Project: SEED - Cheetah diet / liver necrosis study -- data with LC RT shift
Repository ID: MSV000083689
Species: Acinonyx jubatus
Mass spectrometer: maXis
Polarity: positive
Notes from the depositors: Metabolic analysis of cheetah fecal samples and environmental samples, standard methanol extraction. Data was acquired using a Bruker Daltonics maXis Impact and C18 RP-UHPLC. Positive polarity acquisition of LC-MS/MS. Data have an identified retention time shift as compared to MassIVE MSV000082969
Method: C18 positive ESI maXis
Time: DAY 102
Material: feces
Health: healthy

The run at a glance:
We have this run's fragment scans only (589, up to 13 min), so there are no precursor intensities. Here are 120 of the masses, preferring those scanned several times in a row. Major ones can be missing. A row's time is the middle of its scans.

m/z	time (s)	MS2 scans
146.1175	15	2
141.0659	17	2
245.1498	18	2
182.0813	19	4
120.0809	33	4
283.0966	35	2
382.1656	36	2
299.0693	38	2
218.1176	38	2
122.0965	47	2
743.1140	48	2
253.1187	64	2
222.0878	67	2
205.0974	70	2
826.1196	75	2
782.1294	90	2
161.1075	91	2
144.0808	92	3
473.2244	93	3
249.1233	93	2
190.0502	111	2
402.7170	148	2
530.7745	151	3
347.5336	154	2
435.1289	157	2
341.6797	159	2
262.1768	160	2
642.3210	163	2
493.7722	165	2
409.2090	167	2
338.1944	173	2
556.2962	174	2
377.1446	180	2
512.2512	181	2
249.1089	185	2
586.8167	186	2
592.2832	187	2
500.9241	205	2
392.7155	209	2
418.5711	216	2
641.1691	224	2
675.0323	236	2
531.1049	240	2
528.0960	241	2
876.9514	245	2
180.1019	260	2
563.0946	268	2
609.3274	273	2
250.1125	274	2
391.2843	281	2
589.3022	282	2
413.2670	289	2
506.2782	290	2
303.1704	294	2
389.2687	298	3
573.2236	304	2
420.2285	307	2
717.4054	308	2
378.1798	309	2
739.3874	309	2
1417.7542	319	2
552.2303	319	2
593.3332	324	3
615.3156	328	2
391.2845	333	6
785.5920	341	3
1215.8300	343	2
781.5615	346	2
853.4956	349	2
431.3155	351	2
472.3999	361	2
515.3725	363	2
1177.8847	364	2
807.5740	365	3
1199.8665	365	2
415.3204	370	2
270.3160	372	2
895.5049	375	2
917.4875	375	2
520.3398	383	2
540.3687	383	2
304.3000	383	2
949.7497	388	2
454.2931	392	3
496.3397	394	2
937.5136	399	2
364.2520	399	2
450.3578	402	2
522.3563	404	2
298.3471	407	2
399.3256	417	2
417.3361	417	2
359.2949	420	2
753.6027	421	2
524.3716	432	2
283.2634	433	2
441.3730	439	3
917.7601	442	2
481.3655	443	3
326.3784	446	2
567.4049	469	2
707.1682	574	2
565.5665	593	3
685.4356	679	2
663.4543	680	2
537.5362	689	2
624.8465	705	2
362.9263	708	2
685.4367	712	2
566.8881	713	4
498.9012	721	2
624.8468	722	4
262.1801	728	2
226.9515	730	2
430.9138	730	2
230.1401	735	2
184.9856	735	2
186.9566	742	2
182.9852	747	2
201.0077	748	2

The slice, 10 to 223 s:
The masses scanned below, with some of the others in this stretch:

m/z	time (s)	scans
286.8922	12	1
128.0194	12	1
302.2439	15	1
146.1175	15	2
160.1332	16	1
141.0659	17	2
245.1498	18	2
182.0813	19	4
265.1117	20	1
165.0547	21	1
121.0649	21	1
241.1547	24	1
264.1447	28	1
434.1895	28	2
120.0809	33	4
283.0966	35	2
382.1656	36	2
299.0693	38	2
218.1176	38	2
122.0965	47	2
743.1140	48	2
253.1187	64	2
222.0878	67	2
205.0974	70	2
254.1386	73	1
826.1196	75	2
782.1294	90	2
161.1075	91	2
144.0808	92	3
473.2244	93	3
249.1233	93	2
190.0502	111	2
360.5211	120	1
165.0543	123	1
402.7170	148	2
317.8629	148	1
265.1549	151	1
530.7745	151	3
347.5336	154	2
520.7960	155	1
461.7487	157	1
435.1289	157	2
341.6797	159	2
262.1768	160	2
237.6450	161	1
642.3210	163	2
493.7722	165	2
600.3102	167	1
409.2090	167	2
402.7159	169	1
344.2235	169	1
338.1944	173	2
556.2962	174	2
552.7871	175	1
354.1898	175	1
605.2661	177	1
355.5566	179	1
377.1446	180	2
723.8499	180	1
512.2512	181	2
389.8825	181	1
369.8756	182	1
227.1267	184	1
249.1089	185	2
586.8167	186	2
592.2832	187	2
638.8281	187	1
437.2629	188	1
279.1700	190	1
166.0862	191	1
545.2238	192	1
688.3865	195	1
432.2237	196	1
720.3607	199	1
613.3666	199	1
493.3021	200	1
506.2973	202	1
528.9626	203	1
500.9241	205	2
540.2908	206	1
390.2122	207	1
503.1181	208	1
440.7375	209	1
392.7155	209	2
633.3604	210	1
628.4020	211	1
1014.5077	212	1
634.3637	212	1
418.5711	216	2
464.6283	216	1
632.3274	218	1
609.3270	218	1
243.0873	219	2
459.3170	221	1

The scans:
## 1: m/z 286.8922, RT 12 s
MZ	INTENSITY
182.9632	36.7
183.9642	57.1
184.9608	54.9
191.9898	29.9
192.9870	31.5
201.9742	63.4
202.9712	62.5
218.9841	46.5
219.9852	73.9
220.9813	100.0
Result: Reads as inorganic or metal-containing ion. Estimated probability 0.80.

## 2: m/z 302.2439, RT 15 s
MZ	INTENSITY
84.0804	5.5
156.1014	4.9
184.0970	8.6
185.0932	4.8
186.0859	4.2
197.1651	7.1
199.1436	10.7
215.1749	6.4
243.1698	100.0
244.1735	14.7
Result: Best ion formula, uncertain: C15H32N3O3+. Estimated probability 0.64.
Peak assignments: 243.1698 C12H23N2O3+ (loss of C3H9N); 215.1749 C11H23N2O2+ (loss of C4H9NO); 199.1436 C10H19N2O2+; 197.1651 C11H21N2O+; 156.1014 C8H14NO2+; 84.0804 C5H10N+

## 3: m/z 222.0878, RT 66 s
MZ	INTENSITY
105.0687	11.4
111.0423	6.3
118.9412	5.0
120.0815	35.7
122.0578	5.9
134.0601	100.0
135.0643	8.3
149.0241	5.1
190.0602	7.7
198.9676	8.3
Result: Best ion formula, uncertain: C10H12N3O3+. Estimated probability 0.73.
Peak assignments: 149.0241 C8H5O3+ (loss of C2H7N3); 134.0601 C8H8NO+ (loss of C2H4N2O2); 120.0815 C8H10N+

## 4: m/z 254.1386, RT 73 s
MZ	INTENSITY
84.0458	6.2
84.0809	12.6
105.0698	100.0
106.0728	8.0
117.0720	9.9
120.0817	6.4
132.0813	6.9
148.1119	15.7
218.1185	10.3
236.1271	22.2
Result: Likely formula C13H19NO4 ([M+H]+, ion C13H20NO4+). Estimated probability 0.91. Likely class: Benzene and substituted derivatives.
Peak assignments: 218.1185 C13H16NO2+ (loss of 2 H2O); 148.1119 C10H14N+; 132.0813 C9H10N+; 120.0817 C8H10N+; 105.0698 C8H9+; 84.0809 C5H10N+

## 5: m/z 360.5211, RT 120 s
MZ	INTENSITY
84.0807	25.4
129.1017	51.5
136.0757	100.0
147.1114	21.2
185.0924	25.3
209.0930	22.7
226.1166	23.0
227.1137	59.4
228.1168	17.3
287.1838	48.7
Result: By mass alone: 136.0757 C8H10NO+, 84.0807 C5H10N+. No confident formula. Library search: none.

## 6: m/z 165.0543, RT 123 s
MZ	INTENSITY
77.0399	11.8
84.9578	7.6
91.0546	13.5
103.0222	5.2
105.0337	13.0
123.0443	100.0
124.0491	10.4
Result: Ion formula C9H9O3+; adduct and structure open. Estimated probability 1.00.
Peak assignments: 123.0443 C7H7O2+ (loss of C2H2O); 105.0337 C7H5O+ (loss of C2H4O2); 91.0546 C7H7+ (loss of C2H2O3)

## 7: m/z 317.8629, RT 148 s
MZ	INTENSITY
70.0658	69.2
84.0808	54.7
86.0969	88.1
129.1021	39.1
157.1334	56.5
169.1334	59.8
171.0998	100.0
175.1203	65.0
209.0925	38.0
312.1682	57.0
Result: By mass alone: 86.0969 C5H12N+, 84.0808 C5H10N+. No confident formula. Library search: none.

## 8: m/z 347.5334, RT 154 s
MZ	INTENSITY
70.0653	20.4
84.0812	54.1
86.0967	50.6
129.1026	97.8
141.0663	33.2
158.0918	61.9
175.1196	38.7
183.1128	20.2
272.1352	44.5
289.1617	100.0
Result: By mass alone: 141.0663 C6H9N2O2+, 129.1026 C6H13N2O+, 86.0967 C5H12N+, 84.0812 C5H10N+, 70.0653 C4H8N+. No confident formula. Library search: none.

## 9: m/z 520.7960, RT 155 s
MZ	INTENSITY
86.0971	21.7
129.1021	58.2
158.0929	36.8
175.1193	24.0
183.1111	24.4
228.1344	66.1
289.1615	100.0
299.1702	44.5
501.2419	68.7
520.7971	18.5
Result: By mass alone: 158.0929 C6H12N3O2+, 129.1021 C6H13N2O+. No confident formula. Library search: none.

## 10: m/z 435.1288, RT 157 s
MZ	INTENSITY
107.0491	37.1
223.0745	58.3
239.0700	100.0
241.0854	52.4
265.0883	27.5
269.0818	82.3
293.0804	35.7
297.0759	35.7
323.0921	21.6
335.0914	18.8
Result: Likely formula C21H22O10 ([M+H]+, ion C21H23O10+). Estimated probability 0.97.
Peak assignments: 335.0914 C20H15O5+; 323.0921 C19H15O5+; 297.0759 C17H13O5+; 293.0804 C18H13O4+; 269.0818 C16H13O4+; 241.0854 C15H13O3+; 239.0700 C15H11O3+; 107.0491 C7H7O+
Structure candidates for C21H22O10 [M+H]+, most likely first: O=C1c2ccc(O)c(C3OC(CO)C(O)C(O)C3O)c2OC1(O)Cc1ccc(O)cc1: 0.24; not listed: 0.76

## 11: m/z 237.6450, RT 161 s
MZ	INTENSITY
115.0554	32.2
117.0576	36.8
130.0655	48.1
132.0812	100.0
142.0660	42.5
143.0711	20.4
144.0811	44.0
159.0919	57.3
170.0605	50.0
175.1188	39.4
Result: No confident formula. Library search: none.

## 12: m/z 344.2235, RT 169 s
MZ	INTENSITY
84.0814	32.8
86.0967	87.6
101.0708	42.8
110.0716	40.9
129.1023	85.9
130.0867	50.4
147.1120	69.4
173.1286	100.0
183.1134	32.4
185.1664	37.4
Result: By mass alone: 130.0867 C6H12NO2+, 129.1023 C6H13N2O+, 110.0716 C5H8N3+, 101.0708 C4H9N2O+, 86.0967 C5H12N+. No confident formula. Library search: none.

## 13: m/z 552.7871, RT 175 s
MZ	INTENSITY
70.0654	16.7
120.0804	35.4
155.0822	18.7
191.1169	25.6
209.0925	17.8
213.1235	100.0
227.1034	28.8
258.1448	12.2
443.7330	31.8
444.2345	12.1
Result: By mass alone: 120.0804 C8H10N+, 70.0654 C4H8N+. No confident formula. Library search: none.

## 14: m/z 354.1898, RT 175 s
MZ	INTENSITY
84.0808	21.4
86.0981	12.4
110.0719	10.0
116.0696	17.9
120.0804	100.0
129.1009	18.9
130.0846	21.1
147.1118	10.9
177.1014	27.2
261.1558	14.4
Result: By mass alone: 120.0804 C8H10N+, 84.0808 C5H10N+. No confident formula. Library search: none.

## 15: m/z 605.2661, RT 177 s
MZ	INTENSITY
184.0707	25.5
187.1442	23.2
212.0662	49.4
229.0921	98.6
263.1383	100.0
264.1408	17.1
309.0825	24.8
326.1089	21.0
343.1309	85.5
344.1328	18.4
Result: Likely formula C26H36N8O9 ([M+H]+, ion C26H37N8O9+). Estimated probability 0.92. Likely class: Polypeptides.
Peak assignments: 326.1089 C12H16N5O6+; 309.0825 C12H13N4O6+; 263.1383 C14H19N2O3+; 229.0921 C7H17O8+; 212.0662 C8H10N3O4+; 187.1442 C9H19N2O2+
Structure candidates for C26H36N8O9 [M+H]+, most likely first: NC(=O)CC(N)C(=O)NC(CC(N)=O)C(=O)NC(CC(N)=O)C(=O)N1CCCC1C(=O)NC(Cc1ccccc1)C(=O)O (in silico): 0.23; not listed: 0.77

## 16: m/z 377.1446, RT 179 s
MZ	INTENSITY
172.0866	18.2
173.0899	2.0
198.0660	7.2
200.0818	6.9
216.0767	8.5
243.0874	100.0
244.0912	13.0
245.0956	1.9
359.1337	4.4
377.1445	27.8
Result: [M+H]+ of Riboflavin (C17H20N4O6); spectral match. Cc1cc2nc3c(=O)[nH]c(=O)nc-3n(CC(O)C(O)C(O)CO)c2cc1C. Class: Pteridines and derivatives.
Peak assignments: 377.1445 C17H21N4O6+ (precursor); 200.0818 C11H10N3O+; 198.0660 C11H8N3O+; 172.0866 C10H10N3+

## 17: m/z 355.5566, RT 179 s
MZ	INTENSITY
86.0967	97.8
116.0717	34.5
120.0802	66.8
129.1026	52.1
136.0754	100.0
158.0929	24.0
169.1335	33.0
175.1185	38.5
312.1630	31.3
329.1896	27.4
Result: By mass alone: 136.0754 C8H10NO+, 129.1026 C6H13N2O+, 86.0967 C5H12N+. No confident formula. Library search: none.

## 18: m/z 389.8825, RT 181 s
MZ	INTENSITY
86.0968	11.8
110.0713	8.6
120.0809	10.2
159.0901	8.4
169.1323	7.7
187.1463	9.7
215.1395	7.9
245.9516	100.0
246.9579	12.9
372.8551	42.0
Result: Neutral losses: NH3 to 372.8551. By mass alone: 120.0809 C8H10N+, 110.0713 C5H8N3+, 86.0968 C5H12N+. No confident formula. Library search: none.

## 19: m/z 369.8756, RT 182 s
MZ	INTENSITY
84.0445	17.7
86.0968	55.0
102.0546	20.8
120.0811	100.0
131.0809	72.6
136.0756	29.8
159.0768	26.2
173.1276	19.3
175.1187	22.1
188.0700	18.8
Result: By mass alone: 159.0768 C6H11N2O3+, 136.0756 C8H10NO+, 120.0811 C8H10N+, 102.0546 C4H8NO2+, 86.0968 C5H12N+, 84.0445 C4H6NO+. No confident formula. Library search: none.

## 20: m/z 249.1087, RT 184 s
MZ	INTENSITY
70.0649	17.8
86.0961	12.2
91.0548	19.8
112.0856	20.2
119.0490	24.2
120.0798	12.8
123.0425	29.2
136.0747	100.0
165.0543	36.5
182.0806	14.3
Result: By mass alone: 91.0548 C7H7+, 86.0961 C5H12N+, 70.0649 C4H8N+. No confident formula. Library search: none.

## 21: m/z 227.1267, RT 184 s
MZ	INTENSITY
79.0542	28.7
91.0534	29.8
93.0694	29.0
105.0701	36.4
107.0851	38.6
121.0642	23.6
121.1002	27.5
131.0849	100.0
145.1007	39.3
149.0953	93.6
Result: [M+H]+ of C12H18O4; best candidate, uncertain: 12-hydroxyjasmonic acid, O=C(O)CC1CCC(=O)C1CC=CCCO. Estimated probability 0.54. Likely class: Fatty Acyls.
Peak assignments: 149.0953 C10H13O+ (loss of C2H6O3); 145.1007 C11H13+; 131.0849 C10H11+; 121.0642 C8H9O+; 107.0851 C8H11+; 105.0701 C8H9+; 93.0694 C7H9+; 91.0534 C7H7+; 79.0542 C6H7+
Structure candidates for C12H18O4 [M+H]+, most likely first: 12-hydroxyjasmonic acid, O=C(O)CC1CCC(=O)C1CC=CCCO: 0.54; 4'-hydroxyjasmonic acid, CC(O)C=CCC1C(=O)CCC1CC(=O)O: 0.07; 8-hydroxyjasmonic acid, CCC=CC(O)C1C(=O)CCC1CC(=O)O: 0.03; not listed: 0.36

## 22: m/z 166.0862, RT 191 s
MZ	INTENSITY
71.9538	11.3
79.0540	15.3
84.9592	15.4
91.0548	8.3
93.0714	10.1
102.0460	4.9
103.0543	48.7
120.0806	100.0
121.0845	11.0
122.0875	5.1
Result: Neutral formula C9H11NO2 ([M+H]+); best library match Phenylalanine, SMILES NC(Cc1ccccc1)C(=O)O.
Peak assignments: 120.0806 C8H10N+ phenylalanine immonium; 103.0543 C8H7+ (loss of CH5NO2); 91.0548 C7H7+ benzyl/tropylium; 79.0540 C6H7+ (*c1ccccc1)

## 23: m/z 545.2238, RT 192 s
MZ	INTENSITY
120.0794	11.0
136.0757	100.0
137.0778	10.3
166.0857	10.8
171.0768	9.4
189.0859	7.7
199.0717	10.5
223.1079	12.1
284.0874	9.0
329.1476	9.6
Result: Likely formula C26H32N4O9 ([M+H]+, ion C26H33N4O9+). Estimated probability 0.97. Likely class: Polypeptides.
Peak assignments: 284.0874 C11H14N3O6+; 223.1079 C11H15N2O3+; 199.0717 C8H11N2O4+; 171.0768 C7H11N2O3+; 166.0857 C9H12NO2+; 136.0757 C8H10NO+
Structure candidates for C26H32N4O9 [M+H]+, most likely first: NC(CCC(=O)O)C(=O)NC(CO)C(=O)NC(Cc1ccc(O)cc1)C(=O)NC(Cc1ccccc1)C(=O)O (in silico): 0.21; not listed: 0.79

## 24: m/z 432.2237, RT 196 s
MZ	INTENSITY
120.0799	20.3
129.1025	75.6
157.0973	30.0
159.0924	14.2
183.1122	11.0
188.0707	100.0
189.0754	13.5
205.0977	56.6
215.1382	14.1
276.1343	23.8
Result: Likely formula C21H29N5O5 ([M+H]+, ion C21H30N5O5+). Estimated probability 0.95. Likely class: Polypeptides.
Peak assignments: 276.1343 C14H18N3O3+; 205.0977 C11H13N2O2+; 188.0707 C11H10NO2+; 183.1122 C9H15N2O2+; 159.0924 C10H11N2+; 157.0973 C7H13N2O2+; 129.1025 C6H13N2O+; 120.0799 C8H10N+
Structure candidates for C21H29N5O5 [M+H]+, most likely first: CC(NC(=O)C(NC(=O)CN)C(C)C)C(=O)NC(Cc1c[nH]c2ccccc12)C(=O)O (in silico): 0.21; not listed: 0.79

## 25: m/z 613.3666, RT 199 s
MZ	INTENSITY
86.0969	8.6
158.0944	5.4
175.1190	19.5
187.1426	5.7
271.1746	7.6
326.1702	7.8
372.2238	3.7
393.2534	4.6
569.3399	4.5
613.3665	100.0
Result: Likely formula C27H48N8O8 ([M+H]+, ion C27H49N8O8+). Estimated probability 0.90. Likely class: Polypeptides.
Peak assignments: 613.3665 C27H49N8O8+ (precursor); 569.3399 C25H45N8O7+ (loss of C2H4O); 372.2238 C16H30N5O5+; 271.1746 C10H21N7O2+•; 175.1190 C6H15N4O2+; 86.0969 C5H12N+

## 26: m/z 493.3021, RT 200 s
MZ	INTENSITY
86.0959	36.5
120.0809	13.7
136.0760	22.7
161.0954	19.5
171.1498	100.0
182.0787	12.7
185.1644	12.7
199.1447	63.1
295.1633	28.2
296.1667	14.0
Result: Best ion formula, uncertain: C25H41N4O6+. Estimated probability 0.66.
Peak assignments: 199.1447 C10H19N2O2+; 185.1644 C10H21N2O+; 171.1498 C9H19N2O+; 161.0954 C11H13O+; 136.0760 C8H10NO+; 120.0809 C8H10N+; 86.0959 C5H12N+

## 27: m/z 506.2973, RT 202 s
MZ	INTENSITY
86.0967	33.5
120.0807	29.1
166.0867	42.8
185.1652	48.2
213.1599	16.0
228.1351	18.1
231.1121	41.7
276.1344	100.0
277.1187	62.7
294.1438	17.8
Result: Likely formula C25H39N5O6 ([M+H]+, ion C25H40N5O6+). Estimated probability 0.98. Likely class: Polypeptides.
Peak assignments: 277.1187 C14H17N2O4+; 276.1344 C14H18N3O3+; 231.1121 C13H15N2O2+; 228.1351 C10H18N3O3+; 213.1599 C11H21N2O2+; 185.1652 C10H21N2O+; 166.0867 C9H12NO2+; 120.0807 C8H10N+; 86.0967 C5H12N+
Structure candidates for C25H39N5O6 [M+H]+, most likely first: CCC(C)C(N)C(=O)NC(C(=O)NC(CCC(N)=O)C(=O)NC(Cc1ccccc1)C(=O)O)C(C)C (in silico): 0.20; not listed: 0.80

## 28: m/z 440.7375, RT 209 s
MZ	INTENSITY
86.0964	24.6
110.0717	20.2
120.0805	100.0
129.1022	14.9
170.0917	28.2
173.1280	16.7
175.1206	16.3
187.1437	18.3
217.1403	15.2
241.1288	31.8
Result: By mass alone: 129.1022 C6H13N2O+, 120.0805 C8H10N+, 110.0717 C5H8N3+, 86.0964 C5H12N+. No confident formula. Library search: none.

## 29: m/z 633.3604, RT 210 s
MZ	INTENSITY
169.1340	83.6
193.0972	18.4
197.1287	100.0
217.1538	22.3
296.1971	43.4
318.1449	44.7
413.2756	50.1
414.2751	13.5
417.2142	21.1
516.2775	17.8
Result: Likely formula C31H48N6O8 ([M+H]+, ion C31H49N6O8+). Estimated probability 0.91. Likely class: Polypeptides.
Peak assignments: 417.2142 C21H29N4O5+; 414.2751 C24H36N3O3+; 413.2756 C20H37N4O5+; 318.1449 C16H20N3O4+; 296.1971 C15H26N3O3+; 197.1287 C10H17N2O2+; 193.0972 C10H13N2O2+; 169.1340 C9H17N2O+
Structure candidates for C31H48N6O8 [M+H]+, most likely first: CC(C)C(NC(=O)C(NC(=O)C(NC(=O)C1CCCN1C(=O)C(Cc1ccc(O)cc1)NC(=O)CN)C(C)C)C(C)C)C(=O)O (in silico): 0.22; not listed: 0.78

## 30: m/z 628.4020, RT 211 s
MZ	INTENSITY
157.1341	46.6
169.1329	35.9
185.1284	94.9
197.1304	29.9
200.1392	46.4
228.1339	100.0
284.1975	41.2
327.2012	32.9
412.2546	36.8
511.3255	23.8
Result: Likely formula C29H53N7O8 ([M+H]+, ion C29H54N7O8+). Estimated probability 0.97. Likely class: Carboxylic acids and derivatives.
Peak assignments: 412.2546 C19H34N5O5+; 327.2012 C14H31O8+; 284.1975 C14H26N3O3+; 228.1339 C10H18N3O3+; 200.1392 C9H18N3O2+; 185.1284 C9H17N2O2+; 169.1329 C9H17N2O+; 157.1341 C8H17N2O+

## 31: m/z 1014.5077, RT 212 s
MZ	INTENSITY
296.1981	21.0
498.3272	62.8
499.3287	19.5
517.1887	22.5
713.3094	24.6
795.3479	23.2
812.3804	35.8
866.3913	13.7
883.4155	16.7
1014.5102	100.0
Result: No confident formula. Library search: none.

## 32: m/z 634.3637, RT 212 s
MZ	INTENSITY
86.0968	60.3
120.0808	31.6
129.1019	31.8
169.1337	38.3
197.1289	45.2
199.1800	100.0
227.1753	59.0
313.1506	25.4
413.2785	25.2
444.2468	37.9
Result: Best ion formula, uncertain: C31H49N6O8+. The selected precursor is its M+1 isotope peak. Estimated probability 0.70.

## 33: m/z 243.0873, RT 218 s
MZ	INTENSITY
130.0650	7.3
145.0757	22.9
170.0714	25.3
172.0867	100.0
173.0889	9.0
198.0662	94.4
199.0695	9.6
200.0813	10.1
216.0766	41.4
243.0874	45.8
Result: Putatively lumichrome (C12H10N4O2, [M+H]+): Cc1cc2nc3nc(O)nc(O)c3nc2cc1C. (Organoheterocyclic compounds > Pteridines and derivatives).
Peak assignments: 243.0874 C12H11N4O2+ (precursor); 216.0766 C11H10N3O2+ (loss of HCN); 200.0813 C11H10N3O+ (loss of HNCO); 198.0662 C11H8N3O+ (loss of CH3NO); 172.0867 C10H10N3+ (loss of C2HNO2); 170.0714 C10H8N3+ (loss of C2H3NO2); 145.0757 C9H9N2+ (loss of C3H2N2O2); 130.0650 C9H8N+

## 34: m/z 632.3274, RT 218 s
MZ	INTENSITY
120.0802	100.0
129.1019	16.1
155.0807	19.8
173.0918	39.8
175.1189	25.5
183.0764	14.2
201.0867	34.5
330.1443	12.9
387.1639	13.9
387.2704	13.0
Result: By mass alone: 173.0918 C7H13N2O3+, 129.1019 C6H13N2O+. No confident formula. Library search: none.

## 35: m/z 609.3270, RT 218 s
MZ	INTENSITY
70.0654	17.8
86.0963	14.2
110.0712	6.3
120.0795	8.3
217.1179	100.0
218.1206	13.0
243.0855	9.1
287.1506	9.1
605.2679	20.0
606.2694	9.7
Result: By mass alone: 110.0712 C5H8N3+, 86.0963 C5H12N+, 70.0654 C4H8N+. No confident formula. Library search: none.

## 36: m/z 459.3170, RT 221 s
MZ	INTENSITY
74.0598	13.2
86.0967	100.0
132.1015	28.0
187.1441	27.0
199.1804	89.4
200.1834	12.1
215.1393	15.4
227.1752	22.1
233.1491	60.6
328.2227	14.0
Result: Likely formula C22H42N4O6 ([M+H]+, ion C22H43N4O6+). Estimated probability 0.99. Likely class: Polypeptides.
Peak assignments: 328.2227 C16H30N3O4+; 233.1491 C10H21N2O4+; 227.1752 C12H23N2O2+; 215.1393 C10H19N2O3+; 199.1804 C11H23N2O+; 187.1441 C9H19N2O2+; 132.1015 C6H14NO2+; 86.0967 C5H12N+; 74.0598 C3H8NO+

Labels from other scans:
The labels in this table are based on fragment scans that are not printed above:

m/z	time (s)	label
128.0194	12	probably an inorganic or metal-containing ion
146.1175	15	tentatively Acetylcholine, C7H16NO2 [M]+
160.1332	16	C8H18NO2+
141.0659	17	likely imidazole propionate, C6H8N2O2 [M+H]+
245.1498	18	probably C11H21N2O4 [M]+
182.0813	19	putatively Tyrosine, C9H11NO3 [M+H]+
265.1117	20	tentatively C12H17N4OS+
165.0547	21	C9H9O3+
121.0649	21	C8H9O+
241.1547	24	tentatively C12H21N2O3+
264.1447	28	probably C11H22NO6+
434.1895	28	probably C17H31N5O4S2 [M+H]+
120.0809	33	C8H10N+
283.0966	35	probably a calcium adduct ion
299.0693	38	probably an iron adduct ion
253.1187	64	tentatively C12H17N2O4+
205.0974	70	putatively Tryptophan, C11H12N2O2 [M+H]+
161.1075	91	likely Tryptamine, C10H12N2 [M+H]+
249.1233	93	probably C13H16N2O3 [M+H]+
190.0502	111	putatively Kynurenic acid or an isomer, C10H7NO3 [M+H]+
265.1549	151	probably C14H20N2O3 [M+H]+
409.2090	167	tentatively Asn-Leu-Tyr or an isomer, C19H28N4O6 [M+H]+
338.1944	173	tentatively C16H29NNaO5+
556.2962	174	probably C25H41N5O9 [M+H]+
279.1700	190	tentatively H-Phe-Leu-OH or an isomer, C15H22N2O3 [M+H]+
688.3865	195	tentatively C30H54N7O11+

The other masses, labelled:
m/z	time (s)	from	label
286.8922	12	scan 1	probably an inorganic or metal-containing ion
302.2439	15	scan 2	tentatively C15H32N3O3+
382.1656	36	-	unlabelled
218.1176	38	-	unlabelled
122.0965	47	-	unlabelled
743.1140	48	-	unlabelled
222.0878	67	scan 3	tentatively C10H12N3O3+
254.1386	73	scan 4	probably C13H19NO4 [M+H]+
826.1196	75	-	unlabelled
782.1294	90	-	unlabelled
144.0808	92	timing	probably [M+H-NH3]+ of the molecule that gives 161.1075 (likely Tryptamine)
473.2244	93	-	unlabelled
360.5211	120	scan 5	unlabelled
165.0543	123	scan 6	C9H9O3+
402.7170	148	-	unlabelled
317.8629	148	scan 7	unlabelled
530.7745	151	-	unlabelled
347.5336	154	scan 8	unlabelled
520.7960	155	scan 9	unlabelled
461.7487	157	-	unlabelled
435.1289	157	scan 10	probably C21H22O10 [M+H]+
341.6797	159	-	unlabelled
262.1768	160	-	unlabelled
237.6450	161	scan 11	unlabelled
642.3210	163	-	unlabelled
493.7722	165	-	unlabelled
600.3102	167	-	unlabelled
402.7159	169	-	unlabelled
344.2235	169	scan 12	unlabelled
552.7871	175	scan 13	unlabelled
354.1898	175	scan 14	unlabelled
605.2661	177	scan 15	probably C26H36N8O9 [M+H]+
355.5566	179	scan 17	unlabelled
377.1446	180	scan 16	putatively Riboflavin, C17H20N4O6 [M+H]+
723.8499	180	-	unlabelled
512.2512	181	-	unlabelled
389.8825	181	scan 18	unlabelled
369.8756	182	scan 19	unlabelled
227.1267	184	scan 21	tentatively 12-hydroxyjasmonic acid, C12H18O4 [M+H]+
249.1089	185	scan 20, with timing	probably [M+Na]+ of the molecule that gives 227.1267 (tentatively 12-hydroxyjasmonic acid)
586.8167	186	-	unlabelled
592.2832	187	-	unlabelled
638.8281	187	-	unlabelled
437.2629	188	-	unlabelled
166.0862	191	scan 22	putatively Phenylalanine, C9H11NO2 [M+H]+
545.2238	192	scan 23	probably C26H32N4O9 [M+H]+
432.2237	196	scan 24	probably C21H29N5O5 [M+H]+
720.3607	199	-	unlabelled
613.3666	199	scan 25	probably C27H48N8O8 [M+H]+
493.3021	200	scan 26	tentatively C25H41N4O6+
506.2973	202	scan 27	probably C25H39N5O6 [M+H]+
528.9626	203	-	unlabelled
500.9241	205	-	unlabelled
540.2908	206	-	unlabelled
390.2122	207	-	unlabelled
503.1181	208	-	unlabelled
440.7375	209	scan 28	unlabelled
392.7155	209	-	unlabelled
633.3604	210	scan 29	probably C31H48N6O8 [M+H]+
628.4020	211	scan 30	probably C29H53N7O8 [M+H]+
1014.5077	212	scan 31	unlabelled
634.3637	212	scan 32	perhaps an isotope peak of C31H49N6O8+
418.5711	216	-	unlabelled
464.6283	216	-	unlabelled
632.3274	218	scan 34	unlabelled
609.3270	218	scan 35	unlabelled
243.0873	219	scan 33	putatively lumichrome, C12H10N4O2 [M+H]+
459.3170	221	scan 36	probably C22H42N4O6 [M+H]+

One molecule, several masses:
- At 91 s, 2 masses probably come from one molecule, likely Tryptamine (C10H12N2): 161.1075 [M+H]+ and 144.0808 [M+H-NH3]+.
- At 184 s, 2 masses probably come from one molecule, tentatively 12-hydroxyjasmonic acid (C12H18O4): 227.1267 [M+H]+ and 249.1089 [M+Na]+.